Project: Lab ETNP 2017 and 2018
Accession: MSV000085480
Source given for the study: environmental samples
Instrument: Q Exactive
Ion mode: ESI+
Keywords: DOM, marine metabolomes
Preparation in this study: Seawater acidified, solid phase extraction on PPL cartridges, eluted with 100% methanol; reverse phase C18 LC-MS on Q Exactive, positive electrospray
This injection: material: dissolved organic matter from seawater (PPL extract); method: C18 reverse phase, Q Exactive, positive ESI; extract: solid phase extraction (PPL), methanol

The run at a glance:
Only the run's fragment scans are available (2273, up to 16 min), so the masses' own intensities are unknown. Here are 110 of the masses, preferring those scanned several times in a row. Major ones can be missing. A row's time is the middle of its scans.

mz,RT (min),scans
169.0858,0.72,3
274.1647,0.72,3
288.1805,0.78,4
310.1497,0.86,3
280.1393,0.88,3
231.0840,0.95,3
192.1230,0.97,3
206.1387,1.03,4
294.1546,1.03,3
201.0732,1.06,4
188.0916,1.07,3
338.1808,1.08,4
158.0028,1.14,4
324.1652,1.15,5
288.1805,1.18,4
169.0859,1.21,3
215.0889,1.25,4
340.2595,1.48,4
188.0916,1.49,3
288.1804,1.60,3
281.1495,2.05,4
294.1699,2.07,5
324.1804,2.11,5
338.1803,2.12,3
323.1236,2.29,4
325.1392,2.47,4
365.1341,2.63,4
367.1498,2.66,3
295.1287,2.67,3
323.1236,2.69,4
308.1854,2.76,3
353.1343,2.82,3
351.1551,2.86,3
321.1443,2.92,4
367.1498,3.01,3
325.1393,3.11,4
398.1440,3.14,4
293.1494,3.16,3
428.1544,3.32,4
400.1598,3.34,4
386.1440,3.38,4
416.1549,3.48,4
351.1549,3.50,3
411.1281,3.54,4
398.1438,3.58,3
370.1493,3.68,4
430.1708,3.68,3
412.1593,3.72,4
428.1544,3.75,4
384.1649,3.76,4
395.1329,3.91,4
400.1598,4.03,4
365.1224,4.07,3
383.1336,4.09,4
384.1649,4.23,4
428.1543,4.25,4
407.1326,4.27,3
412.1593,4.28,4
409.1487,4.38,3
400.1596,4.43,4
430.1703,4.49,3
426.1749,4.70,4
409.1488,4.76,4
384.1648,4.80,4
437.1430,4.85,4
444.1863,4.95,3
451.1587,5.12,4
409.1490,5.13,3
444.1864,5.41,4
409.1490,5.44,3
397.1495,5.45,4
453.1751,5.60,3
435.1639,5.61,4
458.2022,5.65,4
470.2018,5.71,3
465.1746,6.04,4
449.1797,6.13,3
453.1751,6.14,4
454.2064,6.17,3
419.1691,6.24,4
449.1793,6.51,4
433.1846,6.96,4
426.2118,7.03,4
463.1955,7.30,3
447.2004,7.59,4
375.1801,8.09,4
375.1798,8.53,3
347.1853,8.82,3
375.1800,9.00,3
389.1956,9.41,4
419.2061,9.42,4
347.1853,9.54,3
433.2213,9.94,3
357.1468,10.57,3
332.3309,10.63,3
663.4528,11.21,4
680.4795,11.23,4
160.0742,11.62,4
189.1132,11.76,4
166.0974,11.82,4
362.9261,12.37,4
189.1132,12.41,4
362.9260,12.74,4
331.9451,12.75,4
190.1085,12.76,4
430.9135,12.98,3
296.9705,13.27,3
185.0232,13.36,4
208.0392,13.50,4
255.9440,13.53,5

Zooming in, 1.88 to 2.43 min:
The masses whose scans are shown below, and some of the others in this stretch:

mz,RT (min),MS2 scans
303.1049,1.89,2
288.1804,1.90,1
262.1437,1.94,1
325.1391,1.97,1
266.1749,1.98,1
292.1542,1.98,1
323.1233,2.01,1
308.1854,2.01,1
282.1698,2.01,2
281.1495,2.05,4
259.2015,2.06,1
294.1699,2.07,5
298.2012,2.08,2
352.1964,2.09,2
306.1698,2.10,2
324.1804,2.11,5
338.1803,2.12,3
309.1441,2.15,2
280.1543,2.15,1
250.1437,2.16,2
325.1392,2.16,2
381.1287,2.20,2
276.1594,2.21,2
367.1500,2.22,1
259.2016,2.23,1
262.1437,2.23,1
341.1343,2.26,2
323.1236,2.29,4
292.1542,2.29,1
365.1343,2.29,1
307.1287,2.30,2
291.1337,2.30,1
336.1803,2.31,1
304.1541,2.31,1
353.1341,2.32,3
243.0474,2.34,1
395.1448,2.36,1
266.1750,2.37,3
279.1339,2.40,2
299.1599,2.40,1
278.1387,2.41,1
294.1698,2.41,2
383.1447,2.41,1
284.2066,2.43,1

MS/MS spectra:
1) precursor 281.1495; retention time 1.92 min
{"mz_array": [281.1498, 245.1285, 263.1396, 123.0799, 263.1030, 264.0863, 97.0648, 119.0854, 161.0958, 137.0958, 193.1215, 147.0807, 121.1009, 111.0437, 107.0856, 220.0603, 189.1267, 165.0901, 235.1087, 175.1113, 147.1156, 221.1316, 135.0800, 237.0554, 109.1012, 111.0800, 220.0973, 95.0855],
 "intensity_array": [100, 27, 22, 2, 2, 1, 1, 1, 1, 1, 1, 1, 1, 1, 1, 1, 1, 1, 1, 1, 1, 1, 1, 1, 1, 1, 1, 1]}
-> Composition C14H21N2O4+; not identified further.
Ranked candidates for C14H20N2O4 [M+H]+:
NCCCC(NC(Cc1ccccc1)C(=O)O)C(=O)O (15%)
2,5-bis(propylamino)terephthalic acid, CCCNc1cc(C(=O)O)c(NCCC)cc1C(=O)O (9%)
something else (76%)
Peak formulas, by exact mass:
97.0648: C6H9O+
119.0854: C9H11+
123.0799: C8H11O+
245.1285: C14H17N2O2+
263.1396: C14H19N2O3+
281.1498: C14H21N2O4+ precursor

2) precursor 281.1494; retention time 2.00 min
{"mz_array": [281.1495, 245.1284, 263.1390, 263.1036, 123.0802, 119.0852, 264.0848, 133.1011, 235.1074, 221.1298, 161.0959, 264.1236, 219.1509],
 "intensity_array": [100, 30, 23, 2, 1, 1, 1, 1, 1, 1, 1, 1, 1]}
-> Composition C14H21N2O4+; not identified further.
Ranked candidates for C14H20N2O4 [M+H]+:
NCCCC(NC(Cc1ccccc1)C(=O)O)C(=O)O (16%)
2,5-bis(propylamino)terephthalic acid, CCCNc1cc(C(=O)O)c(NCCC)cc1C(=O)O (9%)
something else (75%)
Peak formulas, by exact mass:
123.0802: C8H11O+
245.1284: C14H17N2O2+
263.1390: C14H19N2O3+
281.1495: C14H21N2O4+ precursor

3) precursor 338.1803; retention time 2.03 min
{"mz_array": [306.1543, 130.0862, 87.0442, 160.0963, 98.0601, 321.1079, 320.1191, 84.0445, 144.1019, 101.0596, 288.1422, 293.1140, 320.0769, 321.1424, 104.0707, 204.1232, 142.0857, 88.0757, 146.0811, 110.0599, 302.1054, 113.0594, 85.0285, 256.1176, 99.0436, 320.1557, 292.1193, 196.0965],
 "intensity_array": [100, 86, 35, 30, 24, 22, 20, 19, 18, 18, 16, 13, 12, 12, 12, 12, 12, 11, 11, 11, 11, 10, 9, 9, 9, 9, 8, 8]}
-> Ion C14H28NO8+, likely [M+H]+ of C14H27NO8; structure open. Likely class: Organooxygen compounds.
Peak formulas, by exact mass:
84.0445: C4H6NO+
85.0285: C4H5O2+
87.0442: C4H7O2+
88.0757: C4H10NO+
98.0601: C5H8NO+
99.0436: C5H7O2+
101.0596: C5H9O2+
104.0707: C4H10NO2+
110.0599: C6H8NO+
113.0594: C6H9O2+
130.0862: C6H12NO2+
142.0857: C7H12NO2+
144.1019: C7H14NO2+
146.0811: C6H12NO3+
160.0963: C7H14NO3+
204.1232: C9H18NO4+
256.1176: C12H18NO5+
306.1543: C13H24NO7+

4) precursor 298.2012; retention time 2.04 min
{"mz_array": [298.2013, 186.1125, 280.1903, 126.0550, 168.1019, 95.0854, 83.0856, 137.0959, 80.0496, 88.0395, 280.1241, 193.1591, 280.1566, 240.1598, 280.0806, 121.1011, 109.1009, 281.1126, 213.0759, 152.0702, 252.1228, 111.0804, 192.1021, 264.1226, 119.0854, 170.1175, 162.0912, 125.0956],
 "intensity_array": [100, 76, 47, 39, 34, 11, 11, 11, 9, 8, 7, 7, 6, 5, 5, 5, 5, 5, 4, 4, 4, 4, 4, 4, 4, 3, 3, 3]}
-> Composition C16H28NO4+; not identified further.
Peak formulas, by exact mass:
80.0496: C5H6N+
83.0856: C6H11+
88.0395: C3H6NO2+
95.0854: C7H11+
109.1009: C8H13+
111.0804: C7H11O+
119.0854: C9H11+
121.1011: C9H13+
125.0956: C8H13O+
126.0550: C6H8NO2+
137.0959: C9H13O+
152.0702: C8H10NO2+
162.0912: C10H12NO+
168.1019: C9H14NO2+
170.1175: C9H16NO2+
186.1125: C9H16NO3+
193.1591: C13H21O+
240.1598: C13H22NO3+
280.1903: C16H26NO3+
298.2013: C16H28NO4+ precursor

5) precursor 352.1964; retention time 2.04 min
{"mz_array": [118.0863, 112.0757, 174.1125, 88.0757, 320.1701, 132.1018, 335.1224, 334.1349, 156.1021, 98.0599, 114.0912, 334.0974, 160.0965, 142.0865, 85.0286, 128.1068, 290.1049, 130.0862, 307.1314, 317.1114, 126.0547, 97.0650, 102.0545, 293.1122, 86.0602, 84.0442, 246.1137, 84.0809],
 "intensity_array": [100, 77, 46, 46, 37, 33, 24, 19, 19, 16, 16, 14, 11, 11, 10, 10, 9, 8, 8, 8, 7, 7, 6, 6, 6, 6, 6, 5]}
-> Ion C15H30NO8+, likely [M+H]+ of C15H29NO8; structure open. Likely class: Organooxygen compounds.
Peak formulas, by exact mass:
84.0442: C4H6NO+
84.0809: C5H10N+
85.0286: C4H5O2+
86.0602: C4H8NO+
88.0757: C4H10NO+
97.0650: C6H9O+
98.0599: C5H8NO+
102.0545: C4H8NO2+
112.0757: C6H10NO+
114.0912: C6H12NO+
118.0863: C5H12NO2+
126.0547: C6H8NO2+
128.1068: C7H14NO+
130.0862: C6H12NO2+
132.1018: C6H14NO2+
142.0865: C7H12NO2+
156.1021: C8H14NO2+
160.0965: C7H14NO3+
174.1125: C8H16NO3+
320.1701: C14H26NO7+

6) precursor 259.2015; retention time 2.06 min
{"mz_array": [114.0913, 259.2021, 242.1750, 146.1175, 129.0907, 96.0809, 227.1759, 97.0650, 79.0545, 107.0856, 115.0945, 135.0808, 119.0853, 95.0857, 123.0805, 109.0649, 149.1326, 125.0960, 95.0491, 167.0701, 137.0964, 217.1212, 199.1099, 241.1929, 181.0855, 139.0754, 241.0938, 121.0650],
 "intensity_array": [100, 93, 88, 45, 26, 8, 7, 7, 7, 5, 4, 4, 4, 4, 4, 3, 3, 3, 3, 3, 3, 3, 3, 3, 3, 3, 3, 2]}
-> Ion C13H27N2O3+, likely [M+H]+ of C13H26N2O3; structure open. Likely class: Fatty Acyls.
Ranked candidates for C13H26N2O3 [M+H]+:
methyl 6-(6-aminohexanoylamino)hexanoate, COC(=O)CCCCCNC(=O)CCCCCN (in silico) (14%)
something else (86%)
Peak formulas, by exact mass:
79.0545: C6H7+
96.0809: C6H10N+
97.0650: C6H9O+
107.0856: C8H11+
114.0913: C6H12NO+
129.0907: C7H13O2+
135.0808: C9H11O+
146.1175: C7H16NO2+
227.1759: C12H23N2O2+
242.1750: C13H24NO3+
259.2021: C13H27N2O3+ precursor

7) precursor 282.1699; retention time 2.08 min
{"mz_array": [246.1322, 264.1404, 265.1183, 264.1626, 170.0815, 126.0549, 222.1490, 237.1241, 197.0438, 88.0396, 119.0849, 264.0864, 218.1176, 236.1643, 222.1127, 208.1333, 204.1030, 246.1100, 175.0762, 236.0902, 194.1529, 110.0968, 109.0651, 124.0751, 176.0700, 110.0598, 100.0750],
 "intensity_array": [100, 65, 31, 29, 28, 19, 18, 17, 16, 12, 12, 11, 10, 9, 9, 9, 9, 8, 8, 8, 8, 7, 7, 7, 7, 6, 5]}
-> Neutral losses: C2H4O2 to 222.1490. By mass alone: 170.0815 C8H12NO3+, 126.0549 C6H8NO2+, 110.0968 C7H12N+, 110.0598 C6H8NO+, 109.0651 C7H9O+, 88.0396 C3H6NO2+. No formula scored well. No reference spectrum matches.

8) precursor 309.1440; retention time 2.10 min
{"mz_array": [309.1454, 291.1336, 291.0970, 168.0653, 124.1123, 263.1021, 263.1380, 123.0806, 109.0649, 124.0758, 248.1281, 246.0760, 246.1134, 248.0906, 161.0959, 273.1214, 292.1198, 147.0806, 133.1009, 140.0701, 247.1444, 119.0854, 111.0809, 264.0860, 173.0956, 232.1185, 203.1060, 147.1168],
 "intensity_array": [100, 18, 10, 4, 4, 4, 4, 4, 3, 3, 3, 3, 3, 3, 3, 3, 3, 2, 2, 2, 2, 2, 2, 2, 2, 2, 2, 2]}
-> Tentative composition C15H21N2O5+.
Peak formulas, by exact mass:
109.0649: C7H9O+
111.0809: C7H11O+
119.0854: C9H11+
123.0806: C8H11O+
124.0758: C7H10NO+
124.1123: C8H14N+
133.1009: C10H13+
140.0701: C7H10NO2+
147.0806: C10H11O+
147.1168: C11H15+
161.0959: C11H13O+
168.0653: C8H10NO3+
173.0956: C12H13O+
203.1060: C13H15O2+
232.1185: C10H18NO5+
246.0760: C13H12NO4+
246.1134: C14H16NO3+
247.1444: C14H19N2O2+
248.1281: C14H18NO3+
263.1021: C13H15N2O4+
264.0860: C13H14NO5+
291.1336: C15H19N2O4+
309.1454: C15H21N2O5+ precursor

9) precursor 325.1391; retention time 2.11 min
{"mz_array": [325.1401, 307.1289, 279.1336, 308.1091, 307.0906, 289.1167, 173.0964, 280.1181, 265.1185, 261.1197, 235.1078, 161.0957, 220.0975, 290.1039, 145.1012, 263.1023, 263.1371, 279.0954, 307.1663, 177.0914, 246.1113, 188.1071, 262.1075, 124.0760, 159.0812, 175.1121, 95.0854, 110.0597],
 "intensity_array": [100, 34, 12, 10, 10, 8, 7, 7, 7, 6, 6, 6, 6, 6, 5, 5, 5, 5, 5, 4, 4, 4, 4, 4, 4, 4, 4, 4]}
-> Composition C15H21N2O6+; not identified further.
Peak formulas, by exact mass:
95.0854: C7H11+
110.0597: C6H8NO+
124.0760: C7H10NO+
145.1012: C11H13+
159.0812: C11H11O+
161.0957: C11H13O+
173.0964: C12H13O+
175.1121: C12H15O+
177.0914: C11H13O2+
188.1071: C12H14NO+
220.0975: C12H14NO3+
235.1078: C12H15N2O3+
262.1075: C14H16NO4+
263.1023: C13H15N2O4+
265.1185: C13H17N2O4+
279.1336: C14H19N2O4+
280.1181: C14H18NO5+
307.1289: C15H19N2O5+
325.1401: C15H21N2O6+ precursor

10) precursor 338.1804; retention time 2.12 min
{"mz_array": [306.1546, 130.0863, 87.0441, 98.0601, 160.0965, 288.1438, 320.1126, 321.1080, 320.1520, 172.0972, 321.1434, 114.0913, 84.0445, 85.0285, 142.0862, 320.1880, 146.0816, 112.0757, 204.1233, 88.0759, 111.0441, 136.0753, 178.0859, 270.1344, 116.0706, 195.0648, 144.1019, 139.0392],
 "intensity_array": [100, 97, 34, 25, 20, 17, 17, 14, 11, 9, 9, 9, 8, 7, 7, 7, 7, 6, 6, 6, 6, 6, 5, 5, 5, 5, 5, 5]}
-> Ion C14H28NO8+, likely [M+H]+ of C14H27NO8; structure open. Likely class: Organooxygen compounds.
Peak formulas, by exact mass:
84.0445: C4H6NO+
85.0285: C4H5O2+
87.0441: C4H7O2+
88.0759: C4H10NO+
98.0601: C5H8NO+
111.0441: C6H7O2+
112.0757: C6H10NO+
114.0913: C6H12NO+
116.0706: C5H10NO2+
130.0863: C6H12NO2+
136.0753: C8H10NO+
139.0392: C7H7O3+
142.0862: C7H12NO2+
144.1019: C7H14NO2+
146.0816: C6H12NO3+
160.0965: C7H14NO3+
172.0972: C8H14NO3+
178.0859: C10H12NO2+
204.1233: C9H18NO4+
270.1344: C13H20NO5+
288.1438: C13H22NO6+
306.1546: C13H24NO7+

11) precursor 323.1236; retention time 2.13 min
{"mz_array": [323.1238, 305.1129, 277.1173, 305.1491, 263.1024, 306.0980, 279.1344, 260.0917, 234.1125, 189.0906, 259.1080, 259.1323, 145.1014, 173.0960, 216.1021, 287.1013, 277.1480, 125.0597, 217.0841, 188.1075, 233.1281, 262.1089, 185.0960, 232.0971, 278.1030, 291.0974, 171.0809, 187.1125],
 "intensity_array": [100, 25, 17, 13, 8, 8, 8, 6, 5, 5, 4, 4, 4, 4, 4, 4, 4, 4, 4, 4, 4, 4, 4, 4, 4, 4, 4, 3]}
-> Composition C15H19N2O6+; not identified further.
Peak formulas, by exact mass:
125.0597: C7H9O2+
145.1014: C11H13+
171.0809: C12H11O+
173.0960: C12H13O+
185.0960: C13H13O+
187.1125: C13H15O+
188.1075: C12H14NO+
189.0906: C12H13O2+
216.1021: C13H14NO2+
232.0971: C13H14NO3+
233.1281: C13H17N2O2+
234.1125: C13H16NO3+
259.1080: C14H15N2O3+
260.0917: C14H14NO4+
263.1024: C13H15N2O4+
277.1173: C14H17N2O4+
278.1030: C14H16NO5+
279.1344: C14H19N2O4+
291.0974: C14H15N2O5+
305.1129: C15H17N2O5+
306.0980: C15H16NO6+
323.1238: C15H19N2O6+ precursor

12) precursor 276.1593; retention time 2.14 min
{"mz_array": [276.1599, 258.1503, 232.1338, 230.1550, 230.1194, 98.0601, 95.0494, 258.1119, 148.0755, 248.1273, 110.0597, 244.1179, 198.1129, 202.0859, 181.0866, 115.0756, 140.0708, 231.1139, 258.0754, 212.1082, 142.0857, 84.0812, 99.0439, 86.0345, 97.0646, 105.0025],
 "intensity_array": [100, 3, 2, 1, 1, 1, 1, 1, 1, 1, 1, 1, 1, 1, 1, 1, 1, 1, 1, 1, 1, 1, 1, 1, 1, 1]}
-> Ion C16H22NO3+, likely [M+H]+ of C16H21NO3; structure open.
Peak formulas, by exact mass:
84.0812: C5H10N+
95.0494: C6H7O+
97.0646: C6H9O+
98.0601: C5H8NO+
99.0439: C5H7O2+
110.0597: C6H8NO+
115.0756: C6H11O2+
140.0708: C7H10NO2+
142.0857: C7H12NO2+
148.0755: C9H10NO+
181.0866: C10H13O3+
198.1129: C10H16NO3+
202.0859: C12H12NO2+
232.1338: C14H18NO2+
248.1273: C14H18NO3+
276.1599: C16H22NO3+ precursor

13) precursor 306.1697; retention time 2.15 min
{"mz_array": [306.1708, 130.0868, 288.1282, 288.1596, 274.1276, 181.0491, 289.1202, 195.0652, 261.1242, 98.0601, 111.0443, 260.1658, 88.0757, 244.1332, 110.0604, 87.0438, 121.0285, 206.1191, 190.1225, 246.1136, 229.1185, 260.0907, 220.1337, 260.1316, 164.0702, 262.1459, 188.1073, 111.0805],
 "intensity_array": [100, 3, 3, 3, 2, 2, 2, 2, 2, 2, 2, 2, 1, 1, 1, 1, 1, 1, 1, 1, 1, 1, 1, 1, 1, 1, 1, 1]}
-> Composition C17H24NO4+; not identified further.
Peak formulas, by exact mass:
87.0438: C4H7O2+
88.0757: C4H10NO+
98.0601: C5H8NO+
110.0604: C6H8NO+
111.0443: C6H7O2+
111.0805: C7H11O+
121.0285: C7H5O2+
130.0868: C6H12NO2+
164.0702: C9H10NO2+
181.0491: C9H9O4+
188.1073: C12H14NO+
190.1225: C12H16NO+
195.0652: C10H11O4+
220.1337: C13H18NO2+
244.1332: C15H18NO2+
288.1596: C17H22NO3+
306.1708: C17H24NO4+ precursor

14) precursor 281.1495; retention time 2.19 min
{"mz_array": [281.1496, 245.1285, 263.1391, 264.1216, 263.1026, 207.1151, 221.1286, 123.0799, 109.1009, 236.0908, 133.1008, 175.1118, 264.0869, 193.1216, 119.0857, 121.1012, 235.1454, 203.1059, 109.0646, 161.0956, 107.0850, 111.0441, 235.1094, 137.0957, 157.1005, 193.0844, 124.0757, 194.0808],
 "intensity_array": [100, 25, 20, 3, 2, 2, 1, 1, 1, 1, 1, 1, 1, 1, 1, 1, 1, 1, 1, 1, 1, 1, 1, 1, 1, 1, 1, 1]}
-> Composition C14H21N2O4+; not identified further.
Ranked candidates for C14H20N2O4 [M+H]+:
NCCCC(NC(Cc1ccccc1)C(=O)O)C(=O)O (16%)
2,5-bis(propylamino)terephthalic acid, CCCNc1cc(C(=O)O)c(NCCC)cc1C(=O)O (9%)
something else (75%)
Peak formulas, by exact mass:
109.1009: C8H13+
123.0799: C8H11O+
133.1008: C10H13+
175.1118: C12H15O+
221.1286: C12H17N2O2+
236.0908: C12H14NO4+
245.1285: C14H17N2O2+
263.1391: C14H19N2O3+
281.1496: C14H21N2O4+ precursor

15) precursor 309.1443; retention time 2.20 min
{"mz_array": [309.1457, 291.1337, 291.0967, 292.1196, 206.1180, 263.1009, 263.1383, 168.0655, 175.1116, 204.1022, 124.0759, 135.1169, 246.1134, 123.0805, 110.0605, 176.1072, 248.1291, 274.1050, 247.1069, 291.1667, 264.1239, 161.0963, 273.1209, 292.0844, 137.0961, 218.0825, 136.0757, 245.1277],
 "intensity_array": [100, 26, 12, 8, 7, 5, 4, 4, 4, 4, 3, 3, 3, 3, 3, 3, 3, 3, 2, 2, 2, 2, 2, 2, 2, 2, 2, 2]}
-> Composition C15H21N2O5+; not identified further.
Peak formulas, by exact mass:
110.0605: C6H8NO+
123.0805: C8H11O+
124.0759: C7H10NO+
135.1169: C10H15+
136.0757: C8H10NO+
137.0961: C9H13O+
161.0963: C11H13O+
168.0655: C8H10NO3+
175.1116: C12H15O+
176.1072: C11H14NO+
204.1022: C12H14NO2+
206.1180: C12H16NO2+
245.1277: C14H17N2O2+
246.1134: C14H16NO3+
247.1069: C13H15N2O3+
263.1383: C14H19N2O3+
264.1239: C14H18NO4+
291.1337: C15H19N2O4+
309.1457: C15H21N2O5+ precursor

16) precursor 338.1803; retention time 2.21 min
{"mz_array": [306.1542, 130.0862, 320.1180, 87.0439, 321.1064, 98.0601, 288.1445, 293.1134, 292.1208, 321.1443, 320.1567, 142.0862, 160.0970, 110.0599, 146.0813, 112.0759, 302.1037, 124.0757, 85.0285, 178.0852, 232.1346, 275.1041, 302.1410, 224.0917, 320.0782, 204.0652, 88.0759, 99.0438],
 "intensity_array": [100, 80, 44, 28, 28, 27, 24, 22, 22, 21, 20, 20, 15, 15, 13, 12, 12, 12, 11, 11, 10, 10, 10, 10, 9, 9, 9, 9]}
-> Ion C14H28NO8+, likely [M+H]+ of C14H27NO8; structure open. Likely class: Organooxygen compounds. A better scan would help confirm this.
Peak formulas, by exact mass:
85.0285: C4H5O2+
87.0439: C4H7O2+
88.0759: C4H10NO+
98.0601: C5H8NO+
99.0438: C5H7O2+
110.0599: C6H8NO+
112.0759: C6H10NO+
124.0757: C7H10NO+
130.0862: C6H12NO2+
142.0862: C7H12NO2+
146.0813: C6H12NO3+
160.0970: C7H14NO3+
224.0917: C11H14NO4+
288.1445: C13H22NO6+
306.1542: C13H24NO7+

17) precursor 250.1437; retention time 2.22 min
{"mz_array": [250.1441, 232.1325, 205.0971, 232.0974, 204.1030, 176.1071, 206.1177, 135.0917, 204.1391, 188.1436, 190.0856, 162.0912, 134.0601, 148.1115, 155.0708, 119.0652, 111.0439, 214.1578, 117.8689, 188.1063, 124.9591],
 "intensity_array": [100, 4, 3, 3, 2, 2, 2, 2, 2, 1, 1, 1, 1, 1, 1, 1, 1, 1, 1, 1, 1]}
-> Composition C14H20NO3+; not identified further.
Peak formulas, by exact mass:
111.0439: C6H7O2+
134.0601: C8H8NO+
148.1115: C10H14N+
155.0708: C8H11O3+
162.0912: C10H12NO+
176.1071: C11H14NO+
188.1063: C12H14NO+
188.1436: C13H18N+
190.0856: C11H12NO2+
204.1391: C13H18NO+
206.1177: C12H16NO2+
232.1325: C14H18NO2+
250.1441: C14H20NO3+ precursor

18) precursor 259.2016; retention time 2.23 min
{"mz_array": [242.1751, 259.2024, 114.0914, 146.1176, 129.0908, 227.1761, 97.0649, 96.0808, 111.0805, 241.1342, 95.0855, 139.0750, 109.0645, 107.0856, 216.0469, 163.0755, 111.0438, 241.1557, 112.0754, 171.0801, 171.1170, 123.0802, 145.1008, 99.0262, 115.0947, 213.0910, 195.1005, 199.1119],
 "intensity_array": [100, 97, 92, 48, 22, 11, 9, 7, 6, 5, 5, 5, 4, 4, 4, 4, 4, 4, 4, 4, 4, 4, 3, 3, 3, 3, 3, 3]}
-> Ion C13H27N2O3+, likely [M+H]+ of C13H26N2O3; structure open. Likely class: Fatty Acyls.
Ranked candidates for C13H26N2O3 [M+H]+:
methyl 6-(6-aminohexanoylamino)hexanoate, COC(=O)CCCCCNC(=O)CCCCCN (in silico) (14%)
something else (86%)
Peak formulas, by exact mass:
95.0855: C7H11+
96.0808: C6H10N+
97.0649: C6H9O+
109.0645: C7H9O+
111.0805: C7H11O+
114.0914: C6H12NO+
129.0908: C7H13O2+
139.0750: C8H11O2+
146.1176: C7H16NO2+
227.1761: C12H23N2O2+
242.1751: C13H24NO3+
259.2024: C13H27N2O3+ precursor

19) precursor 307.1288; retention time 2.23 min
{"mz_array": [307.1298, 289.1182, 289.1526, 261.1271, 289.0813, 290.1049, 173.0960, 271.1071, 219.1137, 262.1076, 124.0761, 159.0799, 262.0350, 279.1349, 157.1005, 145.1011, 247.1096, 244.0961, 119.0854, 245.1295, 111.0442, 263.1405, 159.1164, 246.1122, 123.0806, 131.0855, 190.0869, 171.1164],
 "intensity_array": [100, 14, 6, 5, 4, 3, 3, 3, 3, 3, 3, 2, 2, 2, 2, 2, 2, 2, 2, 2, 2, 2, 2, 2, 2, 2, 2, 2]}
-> Composition C15H19N2O5+; not identified further.
Peak formulas, by exact mass:
111.0442: C6H7O2+
119.0854: C9H11+
123.0806: C8H11O+
124.0761: C7H10NO+
131.0855: C10H11+
145.1011: C11H13+
157.1005: C12H13+
159.0799: C11H11O+
159.1164: C12H15+
171.1164: C13H15+
173.0960: C12H13O+
190.0869: C11H12NO2+
219.1137: C12H15N2O2+
244.0961: C14H14NO3+
246.1122: C14H16NO3+
262.1076: C14H16NO4+
271.1071: C15H15N2O3+
279.1349: C14H19N2O4+
289.1182: C15H17N2O4+
307.1298: C15H19N2O5+ precursor

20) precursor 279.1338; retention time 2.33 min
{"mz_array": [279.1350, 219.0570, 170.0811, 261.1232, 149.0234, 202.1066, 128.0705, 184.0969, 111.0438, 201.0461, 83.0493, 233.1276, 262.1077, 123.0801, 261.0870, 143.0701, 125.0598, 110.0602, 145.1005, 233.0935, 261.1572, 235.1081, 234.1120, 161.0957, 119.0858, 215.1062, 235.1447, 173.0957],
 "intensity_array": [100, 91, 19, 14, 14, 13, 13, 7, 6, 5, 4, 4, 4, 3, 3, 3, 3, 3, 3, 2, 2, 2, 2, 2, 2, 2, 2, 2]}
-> Composition C14H19N2O4+; not identified further. A better scan would help confirm this.

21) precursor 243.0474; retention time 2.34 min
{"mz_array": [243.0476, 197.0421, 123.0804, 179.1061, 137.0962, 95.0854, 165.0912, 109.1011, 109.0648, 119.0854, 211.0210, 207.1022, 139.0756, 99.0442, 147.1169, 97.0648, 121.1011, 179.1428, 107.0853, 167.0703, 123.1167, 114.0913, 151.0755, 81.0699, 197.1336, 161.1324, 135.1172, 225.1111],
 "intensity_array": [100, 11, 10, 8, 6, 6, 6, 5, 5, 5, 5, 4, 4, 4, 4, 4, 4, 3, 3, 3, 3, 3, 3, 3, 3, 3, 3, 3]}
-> Neutral losses: CH4O to 211.0210, CH2O2 to 197.0421. By mass alone: 99.0442 C5H7O2+. No formula scored well. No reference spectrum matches.

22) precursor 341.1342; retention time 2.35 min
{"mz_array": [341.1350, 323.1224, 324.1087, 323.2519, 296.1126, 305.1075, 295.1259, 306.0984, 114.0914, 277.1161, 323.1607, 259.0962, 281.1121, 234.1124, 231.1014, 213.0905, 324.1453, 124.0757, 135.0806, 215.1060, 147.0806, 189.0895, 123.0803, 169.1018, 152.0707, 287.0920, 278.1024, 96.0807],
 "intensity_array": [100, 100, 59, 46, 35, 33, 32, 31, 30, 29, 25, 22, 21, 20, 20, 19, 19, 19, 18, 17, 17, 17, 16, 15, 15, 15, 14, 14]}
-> Tentative composition C15H21N2O7+.
Peak formulas, by exact mass:
96.0807: C6H10N+
114.0914: C6H12NO+
123.0803: C8H11O+
124.0757: C7H10NO+
135.0806: C9H11O+
147.0806: C10H11O+
152.0707: C8H10NO2+
169.1018: C13H13+
213.0905: C14H13O2+
215.1060: C14H15O2+
231.1014: C14H15O3+
234.1124: C13H16NO3+
278.1024: C14H16NO5+
296.1126: C14H18NO6+
324.1087: C15H18NO7+
341.1350: C15H21N2O7+ precursor

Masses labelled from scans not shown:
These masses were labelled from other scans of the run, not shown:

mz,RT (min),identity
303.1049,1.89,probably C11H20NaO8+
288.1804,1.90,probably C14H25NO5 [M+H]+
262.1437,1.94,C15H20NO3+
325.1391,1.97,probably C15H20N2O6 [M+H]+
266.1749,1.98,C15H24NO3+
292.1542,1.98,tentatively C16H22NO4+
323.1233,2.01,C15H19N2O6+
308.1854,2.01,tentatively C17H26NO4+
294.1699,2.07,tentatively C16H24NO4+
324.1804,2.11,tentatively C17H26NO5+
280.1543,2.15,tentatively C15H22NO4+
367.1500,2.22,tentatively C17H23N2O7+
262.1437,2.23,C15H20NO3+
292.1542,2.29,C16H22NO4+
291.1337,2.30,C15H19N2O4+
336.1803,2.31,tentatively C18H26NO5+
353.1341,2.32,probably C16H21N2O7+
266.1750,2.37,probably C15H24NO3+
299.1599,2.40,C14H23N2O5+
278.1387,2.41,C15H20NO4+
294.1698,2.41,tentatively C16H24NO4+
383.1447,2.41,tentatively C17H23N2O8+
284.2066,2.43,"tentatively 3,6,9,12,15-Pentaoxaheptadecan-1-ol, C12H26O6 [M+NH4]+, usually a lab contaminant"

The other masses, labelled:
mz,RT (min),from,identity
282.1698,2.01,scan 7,no label
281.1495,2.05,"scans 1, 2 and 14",C14H21N2O4+
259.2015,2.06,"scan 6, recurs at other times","probably C13H26N2O3 [M+H]+ (perhaps background, or a peak's tail)"
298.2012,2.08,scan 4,C16H28NO4+
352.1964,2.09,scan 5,probably C15H29NO8 [M+H]+
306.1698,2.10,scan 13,C17H24NO4+
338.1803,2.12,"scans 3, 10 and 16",probably C14H27NO8 [M+H]+
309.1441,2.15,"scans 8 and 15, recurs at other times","tentatively C15H21N2O5+ (perhaps background, or a peak's tail)"
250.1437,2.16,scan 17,C14H20NO3+
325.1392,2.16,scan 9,C15H21N2O6+
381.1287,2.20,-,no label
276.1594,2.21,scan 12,probably C16H21NO3 [M+H]+
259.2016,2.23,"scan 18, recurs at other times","probably C13H26N2O3 [M+H]+ (perhaps background, or a peak's tail)"
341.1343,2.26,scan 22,tentatively C15H21N2O7+
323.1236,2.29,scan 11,C15H19N2O6+
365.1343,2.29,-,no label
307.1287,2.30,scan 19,C15H19N2O5+
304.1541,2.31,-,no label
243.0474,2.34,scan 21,no label
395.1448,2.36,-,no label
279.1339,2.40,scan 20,probably C14H19N2O4+